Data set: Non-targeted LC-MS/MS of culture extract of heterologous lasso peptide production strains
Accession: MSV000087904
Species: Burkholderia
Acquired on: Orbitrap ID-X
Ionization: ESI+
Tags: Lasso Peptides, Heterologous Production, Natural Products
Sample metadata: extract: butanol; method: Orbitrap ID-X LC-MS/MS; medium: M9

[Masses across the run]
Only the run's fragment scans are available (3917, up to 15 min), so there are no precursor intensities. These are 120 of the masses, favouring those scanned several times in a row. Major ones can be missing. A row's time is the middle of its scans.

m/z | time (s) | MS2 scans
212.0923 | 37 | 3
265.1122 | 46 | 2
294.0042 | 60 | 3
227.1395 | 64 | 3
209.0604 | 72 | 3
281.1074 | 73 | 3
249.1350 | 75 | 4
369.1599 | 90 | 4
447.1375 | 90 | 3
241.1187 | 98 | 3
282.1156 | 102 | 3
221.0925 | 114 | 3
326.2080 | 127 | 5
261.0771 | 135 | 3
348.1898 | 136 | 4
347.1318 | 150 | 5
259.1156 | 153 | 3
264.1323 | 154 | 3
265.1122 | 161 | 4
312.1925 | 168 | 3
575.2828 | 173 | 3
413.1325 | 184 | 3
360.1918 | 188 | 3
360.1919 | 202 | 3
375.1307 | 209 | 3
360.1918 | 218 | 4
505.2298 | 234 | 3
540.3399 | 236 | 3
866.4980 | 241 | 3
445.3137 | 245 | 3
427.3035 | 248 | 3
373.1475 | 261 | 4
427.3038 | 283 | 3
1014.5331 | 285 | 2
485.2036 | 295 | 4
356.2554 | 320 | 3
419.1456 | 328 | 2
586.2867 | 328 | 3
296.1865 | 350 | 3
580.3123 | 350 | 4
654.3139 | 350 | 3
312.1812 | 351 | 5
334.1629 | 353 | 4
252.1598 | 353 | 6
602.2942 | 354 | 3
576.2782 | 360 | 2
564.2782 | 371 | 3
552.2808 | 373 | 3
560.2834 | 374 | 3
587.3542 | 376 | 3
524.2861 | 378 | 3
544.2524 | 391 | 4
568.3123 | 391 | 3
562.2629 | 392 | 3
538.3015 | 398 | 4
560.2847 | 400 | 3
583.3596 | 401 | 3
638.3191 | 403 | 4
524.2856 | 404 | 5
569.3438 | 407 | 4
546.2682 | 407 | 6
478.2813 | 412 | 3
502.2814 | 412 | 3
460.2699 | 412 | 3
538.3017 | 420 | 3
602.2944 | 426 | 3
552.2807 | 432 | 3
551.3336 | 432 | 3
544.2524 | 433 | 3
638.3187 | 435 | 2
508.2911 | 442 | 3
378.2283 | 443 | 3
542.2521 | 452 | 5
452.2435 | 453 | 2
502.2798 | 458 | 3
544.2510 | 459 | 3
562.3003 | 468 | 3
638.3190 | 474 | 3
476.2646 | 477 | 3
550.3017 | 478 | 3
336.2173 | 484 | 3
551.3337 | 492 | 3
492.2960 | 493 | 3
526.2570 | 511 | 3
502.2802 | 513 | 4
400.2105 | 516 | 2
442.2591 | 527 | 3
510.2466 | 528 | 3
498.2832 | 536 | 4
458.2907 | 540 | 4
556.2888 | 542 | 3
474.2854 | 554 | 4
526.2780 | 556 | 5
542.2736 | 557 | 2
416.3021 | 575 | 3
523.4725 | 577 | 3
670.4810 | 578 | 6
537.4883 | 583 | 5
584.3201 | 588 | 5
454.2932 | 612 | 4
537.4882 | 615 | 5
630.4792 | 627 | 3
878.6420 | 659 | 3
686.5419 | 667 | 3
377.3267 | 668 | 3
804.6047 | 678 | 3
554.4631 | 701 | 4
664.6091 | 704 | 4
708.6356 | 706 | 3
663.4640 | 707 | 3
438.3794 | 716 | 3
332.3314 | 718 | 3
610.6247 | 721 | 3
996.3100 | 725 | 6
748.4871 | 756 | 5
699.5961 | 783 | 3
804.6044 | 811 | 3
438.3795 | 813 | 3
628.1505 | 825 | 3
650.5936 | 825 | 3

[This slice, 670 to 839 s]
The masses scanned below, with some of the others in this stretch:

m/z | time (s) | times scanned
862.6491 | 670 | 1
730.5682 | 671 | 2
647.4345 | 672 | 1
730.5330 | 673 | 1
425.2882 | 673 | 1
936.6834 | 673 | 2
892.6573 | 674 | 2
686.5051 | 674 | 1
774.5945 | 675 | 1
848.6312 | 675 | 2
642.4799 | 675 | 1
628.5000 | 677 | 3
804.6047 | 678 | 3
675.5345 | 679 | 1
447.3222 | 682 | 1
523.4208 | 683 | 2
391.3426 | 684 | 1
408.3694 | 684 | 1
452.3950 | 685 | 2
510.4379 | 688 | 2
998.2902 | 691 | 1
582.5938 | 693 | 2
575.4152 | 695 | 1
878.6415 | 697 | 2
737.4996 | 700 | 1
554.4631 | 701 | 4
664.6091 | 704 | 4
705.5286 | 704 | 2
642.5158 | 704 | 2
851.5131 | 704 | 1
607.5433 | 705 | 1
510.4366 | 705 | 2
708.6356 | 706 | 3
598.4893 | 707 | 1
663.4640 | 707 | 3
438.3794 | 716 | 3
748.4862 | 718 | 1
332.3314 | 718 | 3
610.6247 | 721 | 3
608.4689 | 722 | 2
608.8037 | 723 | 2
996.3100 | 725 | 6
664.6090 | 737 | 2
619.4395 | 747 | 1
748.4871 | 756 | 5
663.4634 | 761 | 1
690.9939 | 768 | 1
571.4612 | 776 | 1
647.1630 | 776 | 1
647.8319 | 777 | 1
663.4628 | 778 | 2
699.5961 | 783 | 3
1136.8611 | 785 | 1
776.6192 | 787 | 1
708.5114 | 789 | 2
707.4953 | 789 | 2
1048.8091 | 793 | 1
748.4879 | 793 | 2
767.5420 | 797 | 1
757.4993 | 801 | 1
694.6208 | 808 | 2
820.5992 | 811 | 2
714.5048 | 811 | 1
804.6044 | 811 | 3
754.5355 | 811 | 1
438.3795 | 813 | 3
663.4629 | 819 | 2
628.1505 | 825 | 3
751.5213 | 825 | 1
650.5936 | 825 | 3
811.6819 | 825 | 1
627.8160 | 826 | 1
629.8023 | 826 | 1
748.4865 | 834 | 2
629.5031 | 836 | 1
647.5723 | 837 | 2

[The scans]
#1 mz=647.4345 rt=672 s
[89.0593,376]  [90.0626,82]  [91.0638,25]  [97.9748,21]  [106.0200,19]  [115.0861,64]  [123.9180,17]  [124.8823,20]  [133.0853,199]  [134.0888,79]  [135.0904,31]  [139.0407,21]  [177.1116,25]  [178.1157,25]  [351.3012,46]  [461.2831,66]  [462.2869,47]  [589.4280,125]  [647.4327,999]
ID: Likely formula C32H64O11 ([M+Na]+, ion C32H64NaO11+). (p = 0.92). Class: Carboxylic acids and derivatives. Another ion of the same compound would help confirm this.
Fragment ions:
89.0593 C4H9O2+
133.0853 C6H13O3+
177.1116 C8H17O4+
647.4327 precursor

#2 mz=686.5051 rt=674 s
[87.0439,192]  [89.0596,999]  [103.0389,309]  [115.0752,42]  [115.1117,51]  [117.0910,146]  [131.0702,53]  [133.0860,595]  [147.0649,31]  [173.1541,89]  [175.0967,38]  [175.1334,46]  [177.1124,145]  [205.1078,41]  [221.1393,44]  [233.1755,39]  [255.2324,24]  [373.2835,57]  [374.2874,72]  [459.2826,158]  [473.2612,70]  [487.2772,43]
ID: Likely formula C34H68O12 ([M+NH4]+, ion C34H72NO12+). (p = 0.96).
Candidates for C34H68O12 [M+NH4]+, with the chance of each:
0.48 CCCCCCCCCCCCCC(=O)OCCOCCOCCOCCOCCOCCOCCOCCOCCOCCO
0.03 CCCCCCCCCCCCCCOCCOCCOCCOCCOCCOCCOCCOCCOCCOCC(=O)O
0.49 something else
Fragment ions:
87.0439 C4H7O2+
89.0596 C4H9O2+
103.0389 C4H7O3+
115.0752 C6H11O2+
115.1117 C7H15O+
117.0910 C6H13O2+
131.0702 C6H11O3+
133.0860 C6H13O3+
173.1541 C10H21O2+
175.1334 C9H19O3+
177.1124 C8H17O4+
205.1078 C9H17O5+
473.2612 C20H41O12+

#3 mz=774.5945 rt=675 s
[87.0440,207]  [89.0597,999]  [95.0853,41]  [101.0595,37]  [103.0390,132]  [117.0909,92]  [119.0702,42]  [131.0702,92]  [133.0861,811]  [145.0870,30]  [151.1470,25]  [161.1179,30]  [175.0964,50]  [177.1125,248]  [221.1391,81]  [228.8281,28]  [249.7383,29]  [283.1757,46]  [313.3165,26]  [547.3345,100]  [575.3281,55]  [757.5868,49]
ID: Likely formula C39H80O13 ([M+NH4]+, ion C39H84NO13+). (p = 0.94).
Candidates for C39H80O13 [M+NH4]+, with the chance of each:
0.49 CCCCCCCCCCCCCCCOCCOCCOCCOCCOCCOCCOCCOCCOCCOCCOCCOCCO
0.51 something else
Fragment ions:
87.0440 C4H7O2+
89.0597 C4H9O2+
95.0853 C7H11+
103.0390 C4H7O3+
117.0909 C6H13O2+
119.0702 C5H11O3+
131.0702 C6H11O3+
133.0861 C6H13O3+
175.0964 C8H15O4+
177.1125 C8H17O4+
221.1391 C10H21O5+
283.1757 C12H27O7+
547.3345 C24H51O13+

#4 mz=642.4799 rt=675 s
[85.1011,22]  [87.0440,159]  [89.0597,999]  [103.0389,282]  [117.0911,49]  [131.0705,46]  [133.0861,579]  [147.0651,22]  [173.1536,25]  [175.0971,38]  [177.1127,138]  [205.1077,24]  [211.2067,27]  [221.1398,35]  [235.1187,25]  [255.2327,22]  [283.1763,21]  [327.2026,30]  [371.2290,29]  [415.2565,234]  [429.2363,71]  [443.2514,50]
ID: Appears at about the same time as scan 1, and the two masses fit one molecule, C32H64O11, as [M+Na]+ there and [M+NH4]+ here. That would make the ion C32H68NO11+.
Candidates for C32H64O11 [M+NH4]+, with the chance of each:
0.10 CCCCCCCCCCCCCCOC(=O)COCCOCCOCCOCCOCCOCCOCCOCCO (in silico)
0.04 CCCCCCCCCCOCCOCCOCCOCCOCCOCCOCCOCCOCC(=O)OC(C)(C)C
0.86 something else
Fragment ions:
87.0440 C4H7O2+
89.0597 C4H9O2+
103.0389 C4H7O3+
117.0911 C6H13O2+
131.0705 C6H11O3+
133.0861 C6H13O3+
177.1127 C8H17O4+

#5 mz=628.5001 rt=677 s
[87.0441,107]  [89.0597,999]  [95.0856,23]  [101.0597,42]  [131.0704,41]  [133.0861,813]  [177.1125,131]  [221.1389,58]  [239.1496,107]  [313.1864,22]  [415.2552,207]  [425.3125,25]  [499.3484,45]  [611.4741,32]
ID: Likely formula C32H66O10 ([M+NH4]+, ion C32H70NO10+). (p = 0.92). Class: Organooxygen compounds.
Candidates for C32H66O10 [M+NH4]+, with the chance of each:
0.50 CCCCCCCCCCCCCCOCCOCCOCCOCCOCCOCCOCCOCCOCCO
0.50 something else
Fragment ions:
87.0441 C4H7O2+
89.0597 C4H9O2+
101.0597 C5H9O2+
131.0704 C6H11O3+
133.0861 C6H13O3+
177.1125 C8H17O4+
221.1389 C10H21O5+
239.1496 C10H23O6+
415.2552 C18H39O10+
499.3484 C24H51O10+

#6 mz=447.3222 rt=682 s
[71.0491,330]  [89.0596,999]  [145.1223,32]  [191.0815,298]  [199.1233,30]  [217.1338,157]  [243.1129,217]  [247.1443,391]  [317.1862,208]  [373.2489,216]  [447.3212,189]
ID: Ion formula probably C26H43N2O4+. (p = 0.80).
Fragment ions:
71.0491 C4H7O+
191.0815 C10H11N2O2+
217.1338 C13H17N2O+
243.1129 C14H15N2O2+
247.1443 C14H19N2O2+
317.1862 C18H25N2O3+
373.2489 C22H33N2O3+
447.3212 precursor

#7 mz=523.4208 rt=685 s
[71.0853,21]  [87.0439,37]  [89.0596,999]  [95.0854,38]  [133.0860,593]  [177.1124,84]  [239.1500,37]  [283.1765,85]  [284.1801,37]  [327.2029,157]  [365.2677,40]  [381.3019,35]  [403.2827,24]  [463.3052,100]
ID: Likely formula C28H58O8 ([M+H]+, ion C28H59O8+). (p = 0.95).
Candidates for C28H58O8 [M+H]+, with the chance of each:
0.47 CCCCCCCCCCCCCCOCCOCCOCCOCCOCCOCCOCCO
0.53 something else

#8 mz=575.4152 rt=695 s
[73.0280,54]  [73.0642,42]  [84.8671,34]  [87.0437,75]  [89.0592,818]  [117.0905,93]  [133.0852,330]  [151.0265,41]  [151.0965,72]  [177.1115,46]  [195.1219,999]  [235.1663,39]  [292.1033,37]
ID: Ion formula probably C29H60NaO9+. Another ion of the same compound would help confirm this. (p = 0.71).
Fragment ions:
73.0280 C3H5O2+
73.0642 C4H9O+
87.0437 C4H7O2+
89.0592 C4H9O2+
117.0905 C6H13O2+
133.0852 C6H13O3+
151.0965 C6H15O4+
177.1115 C8H17O4+
195.1219 C8H19O5+

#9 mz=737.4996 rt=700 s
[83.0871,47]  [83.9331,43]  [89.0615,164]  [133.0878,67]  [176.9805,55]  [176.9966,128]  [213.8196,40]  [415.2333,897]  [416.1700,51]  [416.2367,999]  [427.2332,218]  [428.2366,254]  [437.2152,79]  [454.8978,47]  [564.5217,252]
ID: Ion formula probably C36H74NaO13+. Another ion of the same compound would help confirm this.

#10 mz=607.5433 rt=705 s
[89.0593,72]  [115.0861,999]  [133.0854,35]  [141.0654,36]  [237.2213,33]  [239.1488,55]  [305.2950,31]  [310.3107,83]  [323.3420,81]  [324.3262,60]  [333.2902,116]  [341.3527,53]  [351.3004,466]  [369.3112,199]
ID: Likely formula C37H70N2O4 ([M+H]+, ion C37H71N2O4+). (p = 0.72).
Candidates, with the chance of each:
0.11 CCCCCCCCCCCCCCCC(=O)OC(CCCCCCCCCCCCC)CC(=O)NC1CCCNC1=O as [M+H]+ (in silico)
0.04 CCCCCCCCCCCCCCCC(=O)OC(CCCCCCCCCCCCC)CC(=O)NC(CCCN)C(=O)O as [M+H-H2O]+
0.85 something else
Fragment ions:
115.0861 C5H11N2O+
310.3107 C20H40NO+
323.3420 C21H43N2+
324.3262 C21H42NO+
333.2902 C21H37N2O+
341.3527 C21H45N2O+
351.3004 C21H39N2O2+
369.3112 C21H41N2O3+

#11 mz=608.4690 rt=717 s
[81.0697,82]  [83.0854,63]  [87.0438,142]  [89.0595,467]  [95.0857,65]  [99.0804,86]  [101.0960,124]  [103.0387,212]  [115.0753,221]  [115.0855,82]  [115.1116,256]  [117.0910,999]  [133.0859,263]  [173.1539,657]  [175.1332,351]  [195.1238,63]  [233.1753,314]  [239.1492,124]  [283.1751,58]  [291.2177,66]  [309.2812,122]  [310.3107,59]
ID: By mass alone: 173.1539 C10H21O2+, 133.0859 C6H13O3+, 117.0910 C6H13O2+, 115.1116 C7H15O+, 115.0753 C6H11O2+, 103.0387 C4H7O3+, 101.0960 C6H13O+, 99.0804 C6H11O+, 95.0857 C7H11+, 89.0595 C4H9O2+, 87.0438 C4H7O2+, 83.0854 C6H11+, 81.0697 C6H9+. No confident formula. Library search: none.

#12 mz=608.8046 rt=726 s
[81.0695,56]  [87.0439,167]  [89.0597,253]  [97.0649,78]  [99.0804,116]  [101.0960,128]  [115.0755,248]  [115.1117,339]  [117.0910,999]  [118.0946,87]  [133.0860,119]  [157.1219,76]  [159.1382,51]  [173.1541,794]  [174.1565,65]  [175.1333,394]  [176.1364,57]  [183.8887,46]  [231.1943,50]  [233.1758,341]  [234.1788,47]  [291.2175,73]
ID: By mass alone: 173.1541 C10H21O2+, 159.1382 C9H19O2+, 133.0860 C6H13O3+, 117.0910 C6H13O2+, 115.1117 C7H15O+, 115.0755 C6H11O2+, 101.0960 C6H13O+, 99.0804 C6H11O+, 97.0649 C6H9O+, 89.0597 C4H9O2+, 87.0439 C4H7O2+, 81.0695 C6H9+. No confident formula. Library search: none.

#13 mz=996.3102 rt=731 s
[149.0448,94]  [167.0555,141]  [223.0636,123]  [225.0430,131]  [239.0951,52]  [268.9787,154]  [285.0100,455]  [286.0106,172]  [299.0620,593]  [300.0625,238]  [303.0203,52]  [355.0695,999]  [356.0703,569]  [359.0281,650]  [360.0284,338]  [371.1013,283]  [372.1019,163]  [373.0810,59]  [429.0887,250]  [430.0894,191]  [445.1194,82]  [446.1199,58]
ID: Likely siloxane background ion. (p = 0.95)

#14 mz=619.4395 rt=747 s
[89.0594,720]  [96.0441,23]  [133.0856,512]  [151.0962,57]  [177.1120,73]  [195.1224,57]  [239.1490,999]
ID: By mass alone: 89.0594 C4H9O2+. Formula candidates: C31H64NaO10+ 0.16. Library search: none.

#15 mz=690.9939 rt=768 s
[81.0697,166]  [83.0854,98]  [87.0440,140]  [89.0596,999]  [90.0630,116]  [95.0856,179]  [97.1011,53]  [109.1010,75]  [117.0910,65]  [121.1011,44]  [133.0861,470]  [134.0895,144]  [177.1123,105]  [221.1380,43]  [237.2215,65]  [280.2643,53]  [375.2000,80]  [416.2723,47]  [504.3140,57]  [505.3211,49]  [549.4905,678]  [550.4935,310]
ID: By mass alone: 133.0861 C6H13O3+, 117.0910 C6H13O2+, 109.1010 C8H13+, 97.1011 C7H13+, 95.0856 C7H11+, 89.0596 C4H9O2+, 87.0440 C4H7O2+, 83.0854 C6H11+, 81.0697 C6H9+. No confident formula. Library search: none.

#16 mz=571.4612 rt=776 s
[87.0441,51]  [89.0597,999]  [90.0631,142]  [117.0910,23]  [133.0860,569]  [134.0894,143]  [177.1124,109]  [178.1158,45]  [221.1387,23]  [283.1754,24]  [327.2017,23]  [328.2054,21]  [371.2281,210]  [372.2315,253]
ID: Likely formula C29H60O9 ([M+NH4]+, ion C29H64NO9+). What was isolated is the M+1 isotope of that ion. (p = 0.85)

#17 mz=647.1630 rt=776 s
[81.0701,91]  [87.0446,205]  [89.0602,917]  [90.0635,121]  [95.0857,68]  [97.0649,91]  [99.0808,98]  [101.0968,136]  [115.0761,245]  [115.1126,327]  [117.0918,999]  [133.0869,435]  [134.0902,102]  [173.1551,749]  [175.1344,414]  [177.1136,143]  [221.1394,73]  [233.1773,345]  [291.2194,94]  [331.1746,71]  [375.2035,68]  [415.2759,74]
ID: By mass alone: 101.0968 C6H13O+, 99.0808 C6H11O+, 97.0649 C6H9O+, 95.0857 C7H11+, 89.0602 C4H9O2+, 87.0446 C4H7O2+, 81.0701 C6H9+. No confident formula. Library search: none.

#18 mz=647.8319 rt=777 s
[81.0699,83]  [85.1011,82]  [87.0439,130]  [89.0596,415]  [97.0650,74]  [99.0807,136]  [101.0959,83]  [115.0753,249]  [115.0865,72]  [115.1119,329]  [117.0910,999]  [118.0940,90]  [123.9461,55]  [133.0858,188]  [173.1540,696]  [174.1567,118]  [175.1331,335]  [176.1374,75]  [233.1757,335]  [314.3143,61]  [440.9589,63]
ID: By mass alone: 173.1540 C10H21O2+, 133.0858 C6H13O3+, 117.0910 C6H13O2+, 115.1119 C7H15O+, 115.0865 C5H11N2O+, 115.0753 C6H11O2+, 101.0959 C6H13O+, 99.0807 C6H11O+, 97.0650 C6H9O+, 89.0596 C4H9O2+, 87.0439 C4H7O2+, 85.1011 C6H13+, 81.0699 C6H9+. No confident formula. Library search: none.

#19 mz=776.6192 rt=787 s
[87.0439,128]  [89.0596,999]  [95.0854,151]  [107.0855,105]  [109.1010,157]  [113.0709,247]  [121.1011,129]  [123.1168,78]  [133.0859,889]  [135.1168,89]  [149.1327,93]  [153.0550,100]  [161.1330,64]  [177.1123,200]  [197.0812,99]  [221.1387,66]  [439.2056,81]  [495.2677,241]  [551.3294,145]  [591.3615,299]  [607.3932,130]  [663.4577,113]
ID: By mass alone: 161.1330 C12H17+, 153.0550 C8H9O3+, 149.1327 C11H17+, 135.1168 C10H15+, 133.0859 C6H13O3+, 123.1168 C9H15+, 121.1011 C9H13+, 113.0709 C5H9N2O+, 109.1010 C8H13+, 107.0855 C8H11+, 95.0854 C7H11+, 89.0596 C4H9O2+, 87.0439 C4H7O2+. No confident formula. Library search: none.

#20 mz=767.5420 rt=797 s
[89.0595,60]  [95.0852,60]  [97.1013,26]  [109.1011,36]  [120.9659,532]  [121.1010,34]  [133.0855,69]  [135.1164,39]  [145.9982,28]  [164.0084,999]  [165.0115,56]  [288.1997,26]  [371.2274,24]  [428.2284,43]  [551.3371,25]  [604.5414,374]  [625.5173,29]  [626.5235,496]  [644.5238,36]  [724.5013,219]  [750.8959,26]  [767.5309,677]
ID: Neutral losses: C2H8NO4P to 626.5235. By mass alone: 95.0852 C7H11+, 89.0595 C4H9O2+. No confident formula. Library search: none.

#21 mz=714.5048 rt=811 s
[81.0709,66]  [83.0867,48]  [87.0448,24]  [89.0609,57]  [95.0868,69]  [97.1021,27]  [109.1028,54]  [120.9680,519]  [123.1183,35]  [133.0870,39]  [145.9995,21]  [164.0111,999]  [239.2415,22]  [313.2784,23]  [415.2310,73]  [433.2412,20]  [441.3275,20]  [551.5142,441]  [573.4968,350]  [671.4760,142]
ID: Tentatively the lipid PE 32:0 (C37H74NO8P, [M+Na]+). (p = 0.61).
Fragment ions:
120.9680 C2H2O4P+

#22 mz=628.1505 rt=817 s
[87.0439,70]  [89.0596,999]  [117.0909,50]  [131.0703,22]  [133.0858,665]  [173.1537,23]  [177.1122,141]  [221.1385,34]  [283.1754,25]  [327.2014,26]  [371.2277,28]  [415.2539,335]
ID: By mass alone: 133.0858 C6H13O3+, 117.0909 C6H13O2+, 89.0596 C4H9O2+, 87.0439 C4H7O2+. No confident formula. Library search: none.

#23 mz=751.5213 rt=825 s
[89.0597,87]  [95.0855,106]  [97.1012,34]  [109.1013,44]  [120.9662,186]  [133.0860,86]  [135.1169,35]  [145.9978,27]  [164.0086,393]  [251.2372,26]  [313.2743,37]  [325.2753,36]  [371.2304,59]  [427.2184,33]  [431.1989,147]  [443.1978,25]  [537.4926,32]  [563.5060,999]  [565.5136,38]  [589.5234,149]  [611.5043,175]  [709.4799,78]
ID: By mass alone: 133.0860 C6H13O3+, 95.0855 C7H11+, 89.0597 C4H9O2+. No confident formula. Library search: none.

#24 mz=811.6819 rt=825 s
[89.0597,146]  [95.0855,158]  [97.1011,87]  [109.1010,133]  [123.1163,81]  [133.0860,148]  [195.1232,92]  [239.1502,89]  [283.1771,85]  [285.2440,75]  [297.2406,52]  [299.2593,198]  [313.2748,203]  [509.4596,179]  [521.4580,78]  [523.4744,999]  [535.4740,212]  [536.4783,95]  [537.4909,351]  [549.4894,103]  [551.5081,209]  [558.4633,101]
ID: Ion formula probably C52H91O6+.

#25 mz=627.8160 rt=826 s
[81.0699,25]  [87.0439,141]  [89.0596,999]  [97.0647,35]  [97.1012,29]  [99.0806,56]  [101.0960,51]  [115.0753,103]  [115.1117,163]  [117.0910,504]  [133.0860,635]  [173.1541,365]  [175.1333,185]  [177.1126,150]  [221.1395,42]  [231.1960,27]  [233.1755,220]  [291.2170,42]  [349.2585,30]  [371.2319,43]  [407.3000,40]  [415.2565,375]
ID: By mass alone: 173.1541 C10H21O2+, 133.0860 C6H13O3+, 117.0910 C6H13O2+, 115.1117 C7H15O+, 115.0753 C6H11O2+, 101.0960 C6H13O+, 99.0806 C6H11O+, 89.0596 C4H9O2+, 87.0439 C4H7O2+. No confident formula. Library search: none.

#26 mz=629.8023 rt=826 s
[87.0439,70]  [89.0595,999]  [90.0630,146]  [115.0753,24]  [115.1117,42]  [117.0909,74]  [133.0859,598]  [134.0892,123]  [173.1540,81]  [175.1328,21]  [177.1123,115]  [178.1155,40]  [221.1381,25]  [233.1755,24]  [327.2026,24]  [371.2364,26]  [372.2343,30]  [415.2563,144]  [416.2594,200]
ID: By mass alone: 173.1540 C10H21O2+, 133.0859 C6H13O3+, 117.0909 C6H13O2+, 89.0595 C4H9O2+, 87.0439 C4H7O2+. No confident formula. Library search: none.

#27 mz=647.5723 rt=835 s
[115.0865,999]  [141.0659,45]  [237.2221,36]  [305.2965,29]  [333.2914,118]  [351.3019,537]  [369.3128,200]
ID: Ion formula probably C40H75N2O4+. (p = 0.51).
Fragment ions:
115.0865 C5H11N2O+
141.0659 C6H9N2O2+
333.2914 C21H37N2O+
351.3019 C21H39N2O2+

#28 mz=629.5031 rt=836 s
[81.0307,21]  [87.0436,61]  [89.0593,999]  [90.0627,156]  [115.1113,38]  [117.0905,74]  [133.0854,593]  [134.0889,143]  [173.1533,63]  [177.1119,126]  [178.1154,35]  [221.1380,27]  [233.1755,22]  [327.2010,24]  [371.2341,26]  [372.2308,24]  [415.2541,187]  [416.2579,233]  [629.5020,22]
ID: Ion formula probably C32H70NO10+. What was isolated is the M+1 isotope of that ion. (p = 0.74)

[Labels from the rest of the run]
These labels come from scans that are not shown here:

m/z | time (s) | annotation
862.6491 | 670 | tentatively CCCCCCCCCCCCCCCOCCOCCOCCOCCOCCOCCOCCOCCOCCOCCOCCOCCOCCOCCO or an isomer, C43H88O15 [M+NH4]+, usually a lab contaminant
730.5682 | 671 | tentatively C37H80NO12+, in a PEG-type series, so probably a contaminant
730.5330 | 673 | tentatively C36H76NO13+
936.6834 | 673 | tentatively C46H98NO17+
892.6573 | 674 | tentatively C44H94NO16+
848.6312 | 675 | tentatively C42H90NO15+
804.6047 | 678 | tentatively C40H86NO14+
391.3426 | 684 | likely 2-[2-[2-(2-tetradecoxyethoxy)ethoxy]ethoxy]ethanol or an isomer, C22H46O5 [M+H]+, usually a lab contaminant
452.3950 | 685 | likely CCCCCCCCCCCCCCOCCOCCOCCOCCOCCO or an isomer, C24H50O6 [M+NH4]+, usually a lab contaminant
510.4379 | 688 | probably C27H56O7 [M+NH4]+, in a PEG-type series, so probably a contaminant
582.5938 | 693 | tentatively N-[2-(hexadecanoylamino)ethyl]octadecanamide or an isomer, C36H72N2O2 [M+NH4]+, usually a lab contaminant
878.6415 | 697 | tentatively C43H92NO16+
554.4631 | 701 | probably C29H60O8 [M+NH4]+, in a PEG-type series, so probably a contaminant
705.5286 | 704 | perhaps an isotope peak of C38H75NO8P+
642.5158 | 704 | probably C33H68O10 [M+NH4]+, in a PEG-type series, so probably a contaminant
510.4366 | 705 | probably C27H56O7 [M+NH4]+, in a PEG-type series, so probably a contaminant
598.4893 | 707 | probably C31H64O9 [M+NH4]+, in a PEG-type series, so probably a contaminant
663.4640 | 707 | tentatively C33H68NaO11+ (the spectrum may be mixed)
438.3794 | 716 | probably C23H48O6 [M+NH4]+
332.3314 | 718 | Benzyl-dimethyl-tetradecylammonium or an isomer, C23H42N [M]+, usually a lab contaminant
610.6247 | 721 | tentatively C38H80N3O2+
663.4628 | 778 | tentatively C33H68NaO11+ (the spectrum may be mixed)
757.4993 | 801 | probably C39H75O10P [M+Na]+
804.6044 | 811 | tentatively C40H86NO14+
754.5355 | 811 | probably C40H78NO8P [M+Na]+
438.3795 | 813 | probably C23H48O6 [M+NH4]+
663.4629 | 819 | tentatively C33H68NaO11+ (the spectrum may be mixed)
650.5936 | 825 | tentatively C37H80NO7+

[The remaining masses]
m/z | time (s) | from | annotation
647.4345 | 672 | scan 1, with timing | probably [M+Na]+ of the molecule that gives 642.4799 (C32H64O11)
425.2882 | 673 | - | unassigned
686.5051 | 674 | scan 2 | probably C34H68O12 [M+NH4]+
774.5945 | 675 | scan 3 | probably C39H80O13 [M+NH4]+
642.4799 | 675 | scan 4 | probably C32H64O11 [M+NH4]+
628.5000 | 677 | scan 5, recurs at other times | probably C32H66O10 [M+NH4]+ (perhaps background, or a peak's tail)
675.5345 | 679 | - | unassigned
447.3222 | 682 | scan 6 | tentatively C26H43N2O4+
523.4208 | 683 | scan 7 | probably C28H58O8 [M+H]+, in a PEG-type series, so probably a contaminant
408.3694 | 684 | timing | probably [M+NH4]+ of the molecule that gives 391.3426 (C22H46O5), usually a lab contaminant
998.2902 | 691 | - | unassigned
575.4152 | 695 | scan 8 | tentatively C29H60NaO9+
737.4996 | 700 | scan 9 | tentatively C36H74NaO13+
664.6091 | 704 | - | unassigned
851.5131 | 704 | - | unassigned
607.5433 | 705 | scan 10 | probably C37H70N2O4 [M+H]+
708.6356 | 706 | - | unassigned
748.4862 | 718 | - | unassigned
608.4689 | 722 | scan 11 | unassigned
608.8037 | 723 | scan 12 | unassigned
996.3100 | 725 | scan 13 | probably a siloxane background ion
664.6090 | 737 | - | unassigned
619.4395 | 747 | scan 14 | unassigned
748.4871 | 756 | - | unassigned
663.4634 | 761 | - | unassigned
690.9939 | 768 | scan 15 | unassigned
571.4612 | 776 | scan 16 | perhaps an isotope peak of C29H64NO9+
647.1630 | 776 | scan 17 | unassigned
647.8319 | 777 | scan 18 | unassigned
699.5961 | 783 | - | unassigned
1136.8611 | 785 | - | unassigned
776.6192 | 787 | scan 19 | unassigned
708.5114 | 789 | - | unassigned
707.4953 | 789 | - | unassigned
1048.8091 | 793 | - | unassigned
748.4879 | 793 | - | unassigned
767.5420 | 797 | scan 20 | unassigned
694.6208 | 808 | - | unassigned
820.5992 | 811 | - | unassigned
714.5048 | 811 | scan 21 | tentatively PE 32:0, C37H74NO8P [M+Na]+
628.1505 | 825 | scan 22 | unassigned
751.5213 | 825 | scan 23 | unassigned
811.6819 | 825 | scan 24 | tentatively C52H91O6+
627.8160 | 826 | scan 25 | unassigned
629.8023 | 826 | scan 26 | unassigned
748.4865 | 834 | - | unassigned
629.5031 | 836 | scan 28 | perhaps an isotope peak of C32H70NO10+
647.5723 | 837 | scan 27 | tentatively C40H75N2O4+

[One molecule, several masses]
- At 675 s, 2 masses probably come from one molecule, C32H64O11: 642.4799 [M+NH4]+ and 647.4345 [M+Na]+.
- At 684 s, 2 masses probably come from one molecule, likely 2-[2-[2-(2-tetradecoxyethoxy)ethoxy]ethoxy]ethanol or an isomer (C22H46O5), usually a lab contaminant: 391.3426 [M+H]+ and 408.3694 [M+NH4]+.